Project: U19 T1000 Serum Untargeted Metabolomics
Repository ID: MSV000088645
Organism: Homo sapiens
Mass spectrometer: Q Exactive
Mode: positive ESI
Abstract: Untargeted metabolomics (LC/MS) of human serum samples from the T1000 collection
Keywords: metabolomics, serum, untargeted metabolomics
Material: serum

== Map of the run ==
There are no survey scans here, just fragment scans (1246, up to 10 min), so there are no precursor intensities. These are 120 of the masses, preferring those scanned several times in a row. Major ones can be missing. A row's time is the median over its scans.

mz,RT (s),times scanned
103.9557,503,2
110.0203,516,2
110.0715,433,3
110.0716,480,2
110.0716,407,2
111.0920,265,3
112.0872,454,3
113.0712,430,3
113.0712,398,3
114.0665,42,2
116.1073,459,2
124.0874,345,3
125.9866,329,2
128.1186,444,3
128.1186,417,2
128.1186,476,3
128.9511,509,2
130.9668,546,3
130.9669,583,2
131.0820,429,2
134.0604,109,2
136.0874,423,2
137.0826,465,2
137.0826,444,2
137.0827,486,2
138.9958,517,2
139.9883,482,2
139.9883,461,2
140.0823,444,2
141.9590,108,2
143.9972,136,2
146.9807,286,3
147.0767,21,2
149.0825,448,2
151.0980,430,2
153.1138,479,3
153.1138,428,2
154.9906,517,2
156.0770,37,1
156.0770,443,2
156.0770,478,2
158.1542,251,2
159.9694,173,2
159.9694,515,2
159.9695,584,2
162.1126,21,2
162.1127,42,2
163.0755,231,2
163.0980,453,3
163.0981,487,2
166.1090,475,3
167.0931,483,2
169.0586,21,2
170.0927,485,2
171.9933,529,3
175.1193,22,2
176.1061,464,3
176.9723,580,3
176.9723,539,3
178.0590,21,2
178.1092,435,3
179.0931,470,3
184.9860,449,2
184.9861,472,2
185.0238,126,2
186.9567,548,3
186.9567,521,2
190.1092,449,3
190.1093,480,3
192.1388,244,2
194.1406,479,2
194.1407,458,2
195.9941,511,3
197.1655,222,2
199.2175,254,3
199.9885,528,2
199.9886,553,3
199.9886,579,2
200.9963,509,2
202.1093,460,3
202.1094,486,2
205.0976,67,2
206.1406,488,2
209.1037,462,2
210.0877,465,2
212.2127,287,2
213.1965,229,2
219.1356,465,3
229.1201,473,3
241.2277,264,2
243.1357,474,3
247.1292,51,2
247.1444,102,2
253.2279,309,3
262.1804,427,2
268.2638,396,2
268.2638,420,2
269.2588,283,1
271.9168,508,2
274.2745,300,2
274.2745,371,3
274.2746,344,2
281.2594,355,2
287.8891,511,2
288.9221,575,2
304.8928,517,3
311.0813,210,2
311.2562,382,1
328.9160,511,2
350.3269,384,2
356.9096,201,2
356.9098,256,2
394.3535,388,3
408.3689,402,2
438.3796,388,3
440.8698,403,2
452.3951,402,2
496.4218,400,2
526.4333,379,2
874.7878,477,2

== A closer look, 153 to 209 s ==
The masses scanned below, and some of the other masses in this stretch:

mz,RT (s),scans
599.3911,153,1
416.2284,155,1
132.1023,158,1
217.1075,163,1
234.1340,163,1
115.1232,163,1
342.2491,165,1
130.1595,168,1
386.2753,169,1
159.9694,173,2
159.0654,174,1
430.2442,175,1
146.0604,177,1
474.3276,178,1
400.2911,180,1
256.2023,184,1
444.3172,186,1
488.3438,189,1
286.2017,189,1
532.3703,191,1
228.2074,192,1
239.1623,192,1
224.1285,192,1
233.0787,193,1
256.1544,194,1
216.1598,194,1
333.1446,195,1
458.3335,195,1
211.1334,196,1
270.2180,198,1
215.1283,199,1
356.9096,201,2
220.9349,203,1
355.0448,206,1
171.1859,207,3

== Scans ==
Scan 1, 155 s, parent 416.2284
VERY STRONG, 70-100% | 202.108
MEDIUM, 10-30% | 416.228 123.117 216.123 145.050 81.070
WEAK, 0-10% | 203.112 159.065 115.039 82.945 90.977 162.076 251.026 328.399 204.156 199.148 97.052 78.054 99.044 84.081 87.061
Likely formula C20H33NO8 ([M+H]+, ion C20H34NO8+). (p = 0.90).
Annotated peaks:
- 416.228 = C20H34NO8+ (precursor)
- 216.123 = C10H18NO4+
- 202.108 = C9H16NO4+
- 199.148 = C15H19+
- 162.076 = C6H12NO4+
- 159.065 = C7H11O4+
- 145.050 = C6H9O4+
- 123.117 = C9H15+
- 115.039 = C5H7O3+
- 99.044 = C5H7O2+
- 84.081 = C5H10N+
- 81.070 = C6H9+

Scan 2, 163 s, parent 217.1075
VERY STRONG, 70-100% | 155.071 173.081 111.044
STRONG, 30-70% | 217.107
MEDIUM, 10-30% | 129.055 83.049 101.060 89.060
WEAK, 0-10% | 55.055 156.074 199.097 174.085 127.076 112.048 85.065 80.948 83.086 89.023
Ion formula C10H17O5+; adduct and structure open. (p = 0.99).
Annotated peaks:
- 217.107 = C10H17O5+ (precursor)
- 199.097 = C10H15O4+ loss of H2O
- 173.081 = C8H13O4+ loss of C2H4O
- 155.071 = C8H11O3+ loss of C2H6O2
- 129.055 = C6H9O3+ loss of C4H8O2
- 127.076 = C7H11O2+ loss of C3H6O3
- 111.044 = C6H7O2+
- 101.060 = C5H9O2+
- 89.060 = C4H9O2+
- 83.049 = C5H7O+
- 55.055 = C4H7+

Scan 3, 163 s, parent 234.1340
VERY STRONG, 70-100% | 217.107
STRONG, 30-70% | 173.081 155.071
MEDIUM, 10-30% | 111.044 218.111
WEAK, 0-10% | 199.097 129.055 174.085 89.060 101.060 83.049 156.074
Ion formula C10H20NO5+; adduct and structure open. (p = 1.00).
Annotated peaks:
- 217.107 = C10H17O5+ loss of NH3
- 199.097 = C10H15O4+ loss of H2O + NH3
- 173.081 = C8H13O4+ loss of C2H7NO
- 155.071 = C8H11O3+
- 129.055 = C6H9O3+
- 111.044 = C6H7O2+
- 101.060 = C5H9O2+
- 89.060 = C4H9O2+

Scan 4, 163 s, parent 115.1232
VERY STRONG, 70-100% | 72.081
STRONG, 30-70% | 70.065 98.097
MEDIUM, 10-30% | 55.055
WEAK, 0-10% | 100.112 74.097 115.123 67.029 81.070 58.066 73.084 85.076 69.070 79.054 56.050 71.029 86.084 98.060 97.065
Likely formula C6H14N2 ([M+H]+, ion C6H15N2+). (p = 0.92).
Possible structures for C6H14N2 [M+H]+ (probability):
- 2-(butylideneamino)ethanamine, CCCC=NCCN 0.11
- 2,3-dimethylpiperazine, CC1NCCNC1C 0.03
- other 0.86
Annotated peaks:
- 115.123 = C6H15N2+ (precursor)
- 98.097 = C6H12N+ loss of NH3
- 74.097 = C4H12N+ loss of C2H3N
- 72.081 = C4H10N+ loss of C2H5N
- 70.065 = C4H8N+ loss of C2H7N
- 58.066 = C3H8N+ loss of C3H7N
- 55.055 = C4H7+ loss of C2H8N2

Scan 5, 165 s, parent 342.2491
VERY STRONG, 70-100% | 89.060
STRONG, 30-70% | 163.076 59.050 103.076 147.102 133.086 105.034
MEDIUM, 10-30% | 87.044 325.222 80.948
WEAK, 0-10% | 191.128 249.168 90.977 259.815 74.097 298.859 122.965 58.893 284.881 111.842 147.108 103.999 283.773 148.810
Likely formula C15H32O7 ([M+NH4]+, ion C15H36NO7+). (p = 0.94).
Possible structures for C15H32O7 [M+NH4]+ (probability):
- CCOCCOCCOCCOCCOCCOCCOC 0.11
- COCCOCCCOCCOCCOCCOCCOC (in silico) 0.08
- OCCCOCCCOCCCOCCOCCOCCO (in silico) 0.03
- other 0.78
Annotated peaks:
- 325.222 = C15H33O7+ loss of NH3
- 163.076 = C10H11O2+
- 147.102 = C7H15O3+
- 133.086 = C6H13O3+
- 105.034 = C7H5O+
- 103.076 = C5H11O2+
- 89.060 = C4H9O2+
- 87.044 = C4H7O2+
- 59.050 = C3H7O+

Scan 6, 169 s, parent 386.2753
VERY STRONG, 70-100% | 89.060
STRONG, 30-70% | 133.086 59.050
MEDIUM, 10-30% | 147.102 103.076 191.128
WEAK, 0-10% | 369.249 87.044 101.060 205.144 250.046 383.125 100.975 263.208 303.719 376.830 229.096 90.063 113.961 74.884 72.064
Likely formula C17H36O8 ([M+NH4]+, ion C17H40NO8+). (p = 0.98).
Annotated peaks:
- 369.249 = C17H37O8+ loss of NH3
- 205.144 = C10H21O4+
- 191.128 = C9H19O4+
- 147.102 = C7H15O3+
- 133.086 = C6H13O3+
- 103.076 = C5H11O2+
- 101.060 = C5H9O2+
- 89.060 = C4H9O2+
- 87.044 = C4H7O2+
- 59.050 = C3H7O+

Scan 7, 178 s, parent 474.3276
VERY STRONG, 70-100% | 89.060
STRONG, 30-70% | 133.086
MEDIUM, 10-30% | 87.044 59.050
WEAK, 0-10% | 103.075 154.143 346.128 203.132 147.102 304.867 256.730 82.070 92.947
Likely formula C21H44O10 ([M+NH4]+, ion C21H48NO10+). (p = 0.96).
Possible structures for C21H44O10 [M+NH4]+ (probability):
- CCOCCOCCOCCOCCOCCOCCOCCOCCOCCOC 0.12
- other 0.88
Annotated peaks:
- 147.102 = C7H15O3+
- 133.086 = C6H13O3+
- 103.075 = C5H11O2+
- 89.060 = C4H9O2+
- 87.044 = C4H7O2+
- 59.050 = C3H7O+

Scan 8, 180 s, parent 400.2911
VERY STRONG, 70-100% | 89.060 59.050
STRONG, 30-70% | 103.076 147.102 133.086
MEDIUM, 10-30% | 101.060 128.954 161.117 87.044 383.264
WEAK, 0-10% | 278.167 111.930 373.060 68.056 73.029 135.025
Likely formula C18H38O8 ([M+NH4]+, ion C18H42NO8+). (p = 0.98). Class: Organooxygen compounds.
Annotated peaks:
- 383.264 = C18H39O8+ loss of NH3
- 161.117 = C8H17O3+
- 147.102 = C7H15O3+
- 133.086 = C6H13O3+
- 103.076 = C5H11O2+
- 101.060 = C5H9O2+
- 89.060 = C4H9O2+
- 87.044 = C4H7O2+
- 73.029 = C3H5O2+
- 59.050 = C3H7O+

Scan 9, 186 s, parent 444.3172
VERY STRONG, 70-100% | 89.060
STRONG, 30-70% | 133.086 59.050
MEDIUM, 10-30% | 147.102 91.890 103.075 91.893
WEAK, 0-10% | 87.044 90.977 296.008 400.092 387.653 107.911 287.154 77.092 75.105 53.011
Likely formula C20H42O9 ([M+NH4]+, ion C20H46NO9+). (p = 0.95). Class: Organooxygen compounds.
Annotated peaks:
- 147.102 = C7H15O3+
- 133.086 = C6H13O3+
- 103.075 = C5H11O2+
- 89.060 = C4H9O2+
- 87.044 = C4H7O2+
- 59.050 = C3H7O+

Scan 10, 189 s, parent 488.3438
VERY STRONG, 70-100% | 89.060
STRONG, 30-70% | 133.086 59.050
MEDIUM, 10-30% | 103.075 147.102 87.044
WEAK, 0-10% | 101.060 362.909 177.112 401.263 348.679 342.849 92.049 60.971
Likely formula C22H46O10 ([M+NH4]+, ion C22H50NO10+). (p = 0.98).
Possible structures for C22H46O10 [M+NH4]+ (probability):
- CCCOCCOCCOCCOCCOCCOCCOCCOCCOCCOC 0.28
- COCCOCCOCCOCCOCCOCCOCCOCCOCCOC(C)C 0.11
- other 0.61
Annotated peaks:
- 177.112 = C8H17O4+
- 147.102 = C7H15O3+
- 133.086 = C6H13O3+
- 103.075 = C5H11O2+
- 101.060 = C5H9O2+
- 89.060 = C4H9O2+
- 87.044 = C4H7O2+
- 59.050 = C3H7O+

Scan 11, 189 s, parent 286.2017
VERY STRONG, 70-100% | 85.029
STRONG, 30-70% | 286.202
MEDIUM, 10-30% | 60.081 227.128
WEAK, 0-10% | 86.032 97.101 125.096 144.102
Ion formula C15H28NO4+; adduct and structure open. (p = 1.00).
Annotated peaks:
- 286.202 = C15H28NO4+ (precursor)
- 227.128 = C12H19O4+ loss of C3H9N
- 97.101 = C7H13+
- 85.029 = C4H5O2+
- 60.081 = C3H10N+

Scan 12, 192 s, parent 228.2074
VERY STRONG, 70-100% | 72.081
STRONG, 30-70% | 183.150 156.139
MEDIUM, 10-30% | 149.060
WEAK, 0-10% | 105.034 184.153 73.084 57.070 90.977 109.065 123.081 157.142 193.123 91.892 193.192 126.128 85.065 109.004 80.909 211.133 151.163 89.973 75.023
Ion formula C12H26N3O+; adduct and structure open. (p = 0.92).
Annotated peaks:
- 183.150 = C10H19N2O+ loss of C2H7N
- 156.139 = C9H18NO+ loss of C3H8N2
- 123.081 = C8H11O+
- 109.065 = C7H9O+
- 105.034 = C7H5O+
- 72.081 = C4H10N+
- 57.070 = C4H9+

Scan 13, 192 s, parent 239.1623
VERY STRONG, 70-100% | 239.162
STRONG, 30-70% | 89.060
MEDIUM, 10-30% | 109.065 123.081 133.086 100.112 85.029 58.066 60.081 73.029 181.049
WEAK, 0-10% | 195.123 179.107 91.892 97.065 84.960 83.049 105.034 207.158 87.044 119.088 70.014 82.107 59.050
Ion formula C12H24NaO3+; adduct and structure open. Another ion of the same compound would help confirm this. (p = 0.90).
Annotated peaks:
- 239.162 = C12H24NaO3+ (precursor)
- 123.081 = C8H11O+
- 109.065 = C7H9O+
- 97.065 = C6H9O+
- 87.044 = C4H7O2+
- 85.029 = C4H5O2+
- 83.049 = C5H7O+
- 73.029 = C3H5O2+
- 59.050 = C3H7O+

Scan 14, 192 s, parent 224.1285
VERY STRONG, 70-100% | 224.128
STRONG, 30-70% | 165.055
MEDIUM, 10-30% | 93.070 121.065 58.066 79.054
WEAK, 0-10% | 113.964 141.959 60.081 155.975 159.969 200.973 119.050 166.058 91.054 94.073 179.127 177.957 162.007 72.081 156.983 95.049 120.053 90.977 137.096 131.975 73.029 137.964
Ion formula C12H18NO3+; adduct and structure open. (p = 1.00).
Annotated peaks:
- 224.128 = C12H18NO3+ (precursor)
- 165.055 = C9H9O3+ loss of C3H9N
- 137.096 = C9H13O+ loss of C3H5NO2
- 121.065 = C8H9O+
- 119.050 = C8H7O+
- 95.049 = C6H7O+
- 93.070 = C7H9+
- 91.054 = C7H7+
- 79.054 = C6H7+
- 72.081 = C4H10N+
- 60.081 = C3H10N+
- 58.066 = C3H8N+

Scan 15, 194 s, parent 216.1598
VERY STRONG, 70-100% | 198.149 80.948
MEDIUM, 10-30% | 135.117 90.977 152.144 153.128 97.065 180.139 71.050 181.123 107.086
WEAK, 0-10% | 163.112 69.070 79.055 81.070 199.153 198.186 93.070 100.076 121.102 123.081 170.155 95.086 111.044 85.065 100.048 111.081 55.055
Ion formula C11H22NO3+; adduct and structure open. (p = 1.00).
Annotated peaks:
- 198.149 = C11H20NO2+ loss of H2O
- 181.123 = C11H17O2+ loss of H2O + NH3
- 180.139 = C11H18NO+ loss of 2 H2O
- 170.155 = C10H20NO+ loss of CH2O2
- 163.112 = C11H15O+ loss of 2 H2O + NH3
- 153.128 = C10H17O+ loss of CH5NO2
- 152.144 = C10H18N+ loss of CH2O2 + H2O
- 135.117 = C10H15+
- 123.081 = C8H11O+
- 121.102 = C9H13+
- 111.081 = C7H11O+
- 111.044 = C6H7O2+
- 107.086 = C8H11+
- 100.076 = C5H10NO+
- 97.065 = C6H9O+
- 95.086 = C7H11+
- 93.070 = C7H9+
- 85.065 = C5H9O+
- 81.070 = C6H9+
- 79.055 = C6H7+
- 71.050 = C4H7O+
- 69.070 = C5H9+
- 55.055 = C4H7+

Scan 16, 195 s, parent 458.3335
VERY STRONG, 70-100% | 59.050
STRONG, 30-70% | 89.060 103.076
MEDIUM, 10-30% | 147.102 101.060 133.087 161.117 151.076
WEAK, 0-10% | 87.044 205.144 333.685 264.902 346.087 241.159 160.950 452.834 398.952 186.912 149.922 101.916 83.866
Likely formula C21H44O9 ([M+NH4]+, ion C21H48NO9+). (p = 0.95).
Possible structures for C21H44O9 [M+NH4]+ (probability):
- CCCCOCCOCCOCCOCCOCCOCCOCCOCCOC 0.17
- other 0.83
Annotated peaks:
- 241.159 = C17H21O+
- 205.144 = C10H21O4+
- 161.117 = C8H17O3+
- 151.076 = C9H11O2+
- 147.102 = C7H15O3+
- 133.087 = C6H13O3+
- 103.076 = C5H11O2+
- 101.060 = C5H9O2+
- 89.060 = C4H9O2+
- 87.044 = C4H7O2+
- 59.050 = C3H7O+

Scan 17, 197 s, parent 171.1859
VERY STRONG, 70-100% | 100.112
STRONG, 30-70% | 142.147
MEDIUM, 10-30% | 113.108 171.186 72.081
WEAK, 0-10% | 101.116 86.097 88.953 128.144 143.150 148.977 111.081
Likely formula C10H22N2 ([M+H]+, ion C10H23N2+). (p = 0.89).
Possible structures for C10H22N2 [M+H]+ (probability):
- N,N,N',N'-tetraethylethene-1,2-diamine, CCN(C=CN(CC)CC)CC 0.17
- other 0.83
Annotated peaks:
- 171.186 = C10H23N2+ (precursor)
- 128.144 = C8H18N+ loss of C2H5N
- 113.108 = C6H13N2+ loss of C4H10
- 100.112 = C6H14N+ loss of C4H9N
- 86.097 = C5H12N+ loss of C5H11N
- 72.081 = C4H10N+ loss of C6H13N

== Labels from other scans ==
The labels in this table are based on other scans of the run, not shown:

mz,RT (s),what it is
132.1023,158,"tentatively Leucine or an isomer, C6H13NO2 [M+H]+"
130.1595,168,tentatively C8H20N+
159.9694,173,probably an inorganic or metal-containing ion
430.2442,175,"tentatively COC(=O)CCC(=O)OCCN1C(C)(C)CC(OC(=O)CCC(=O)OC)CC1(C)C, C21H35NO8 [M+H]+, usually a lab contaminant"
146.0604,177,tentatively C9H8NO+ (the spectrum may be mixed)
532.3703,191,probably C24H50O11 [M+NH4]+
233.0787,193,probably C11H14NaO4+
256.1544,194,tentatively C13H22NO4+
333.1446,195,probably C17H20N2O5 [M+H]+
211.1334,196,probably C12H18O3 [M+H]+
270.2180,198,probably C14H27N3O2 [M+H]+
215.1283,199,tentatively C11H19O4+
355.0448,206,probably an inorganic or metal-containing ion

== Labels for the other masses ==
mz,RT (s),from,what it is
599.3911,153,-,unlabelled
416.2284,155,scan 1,probably C20H33NO8 [M+H]+
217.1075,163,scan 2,C10H17O5+
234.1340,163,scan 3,C10H20NO5+
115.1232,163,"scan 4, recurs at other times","probably C6H14N2 [M+H]+ (perhaps background, or a peak's tail)"
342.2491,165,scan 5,probably C15H32O7 [M+NH4]+
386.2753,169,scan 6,probably C17H36O8 [M+NH4]+
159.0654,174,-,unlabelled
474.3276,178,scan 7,probably C21H44O10 [M+NH4]+
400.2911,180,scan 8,probably C18H38O8 [M+NH4]+
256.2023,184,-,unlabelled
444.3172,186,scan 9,probably C20H42O9 [M+NH4]+
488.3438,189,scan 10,probably C22H46O10 [M+NH4]+
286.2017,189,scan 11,C15H28NO4+
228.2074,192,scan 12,C12H26N3O+
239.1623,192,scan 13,probably C12H24NaO3+
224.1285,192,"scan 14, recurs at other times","C12H18NO3+ (perhaps background, or a peak's tail)"
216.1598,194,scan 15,C11H22NO3+
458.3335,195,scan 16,probably C21H44O9 [M+NH4]+
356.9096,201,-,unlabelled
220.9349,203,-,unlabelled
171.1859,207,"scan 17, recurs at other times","probably C10H22N2 [M+H]+ (perhaps background, or a peak's tail)"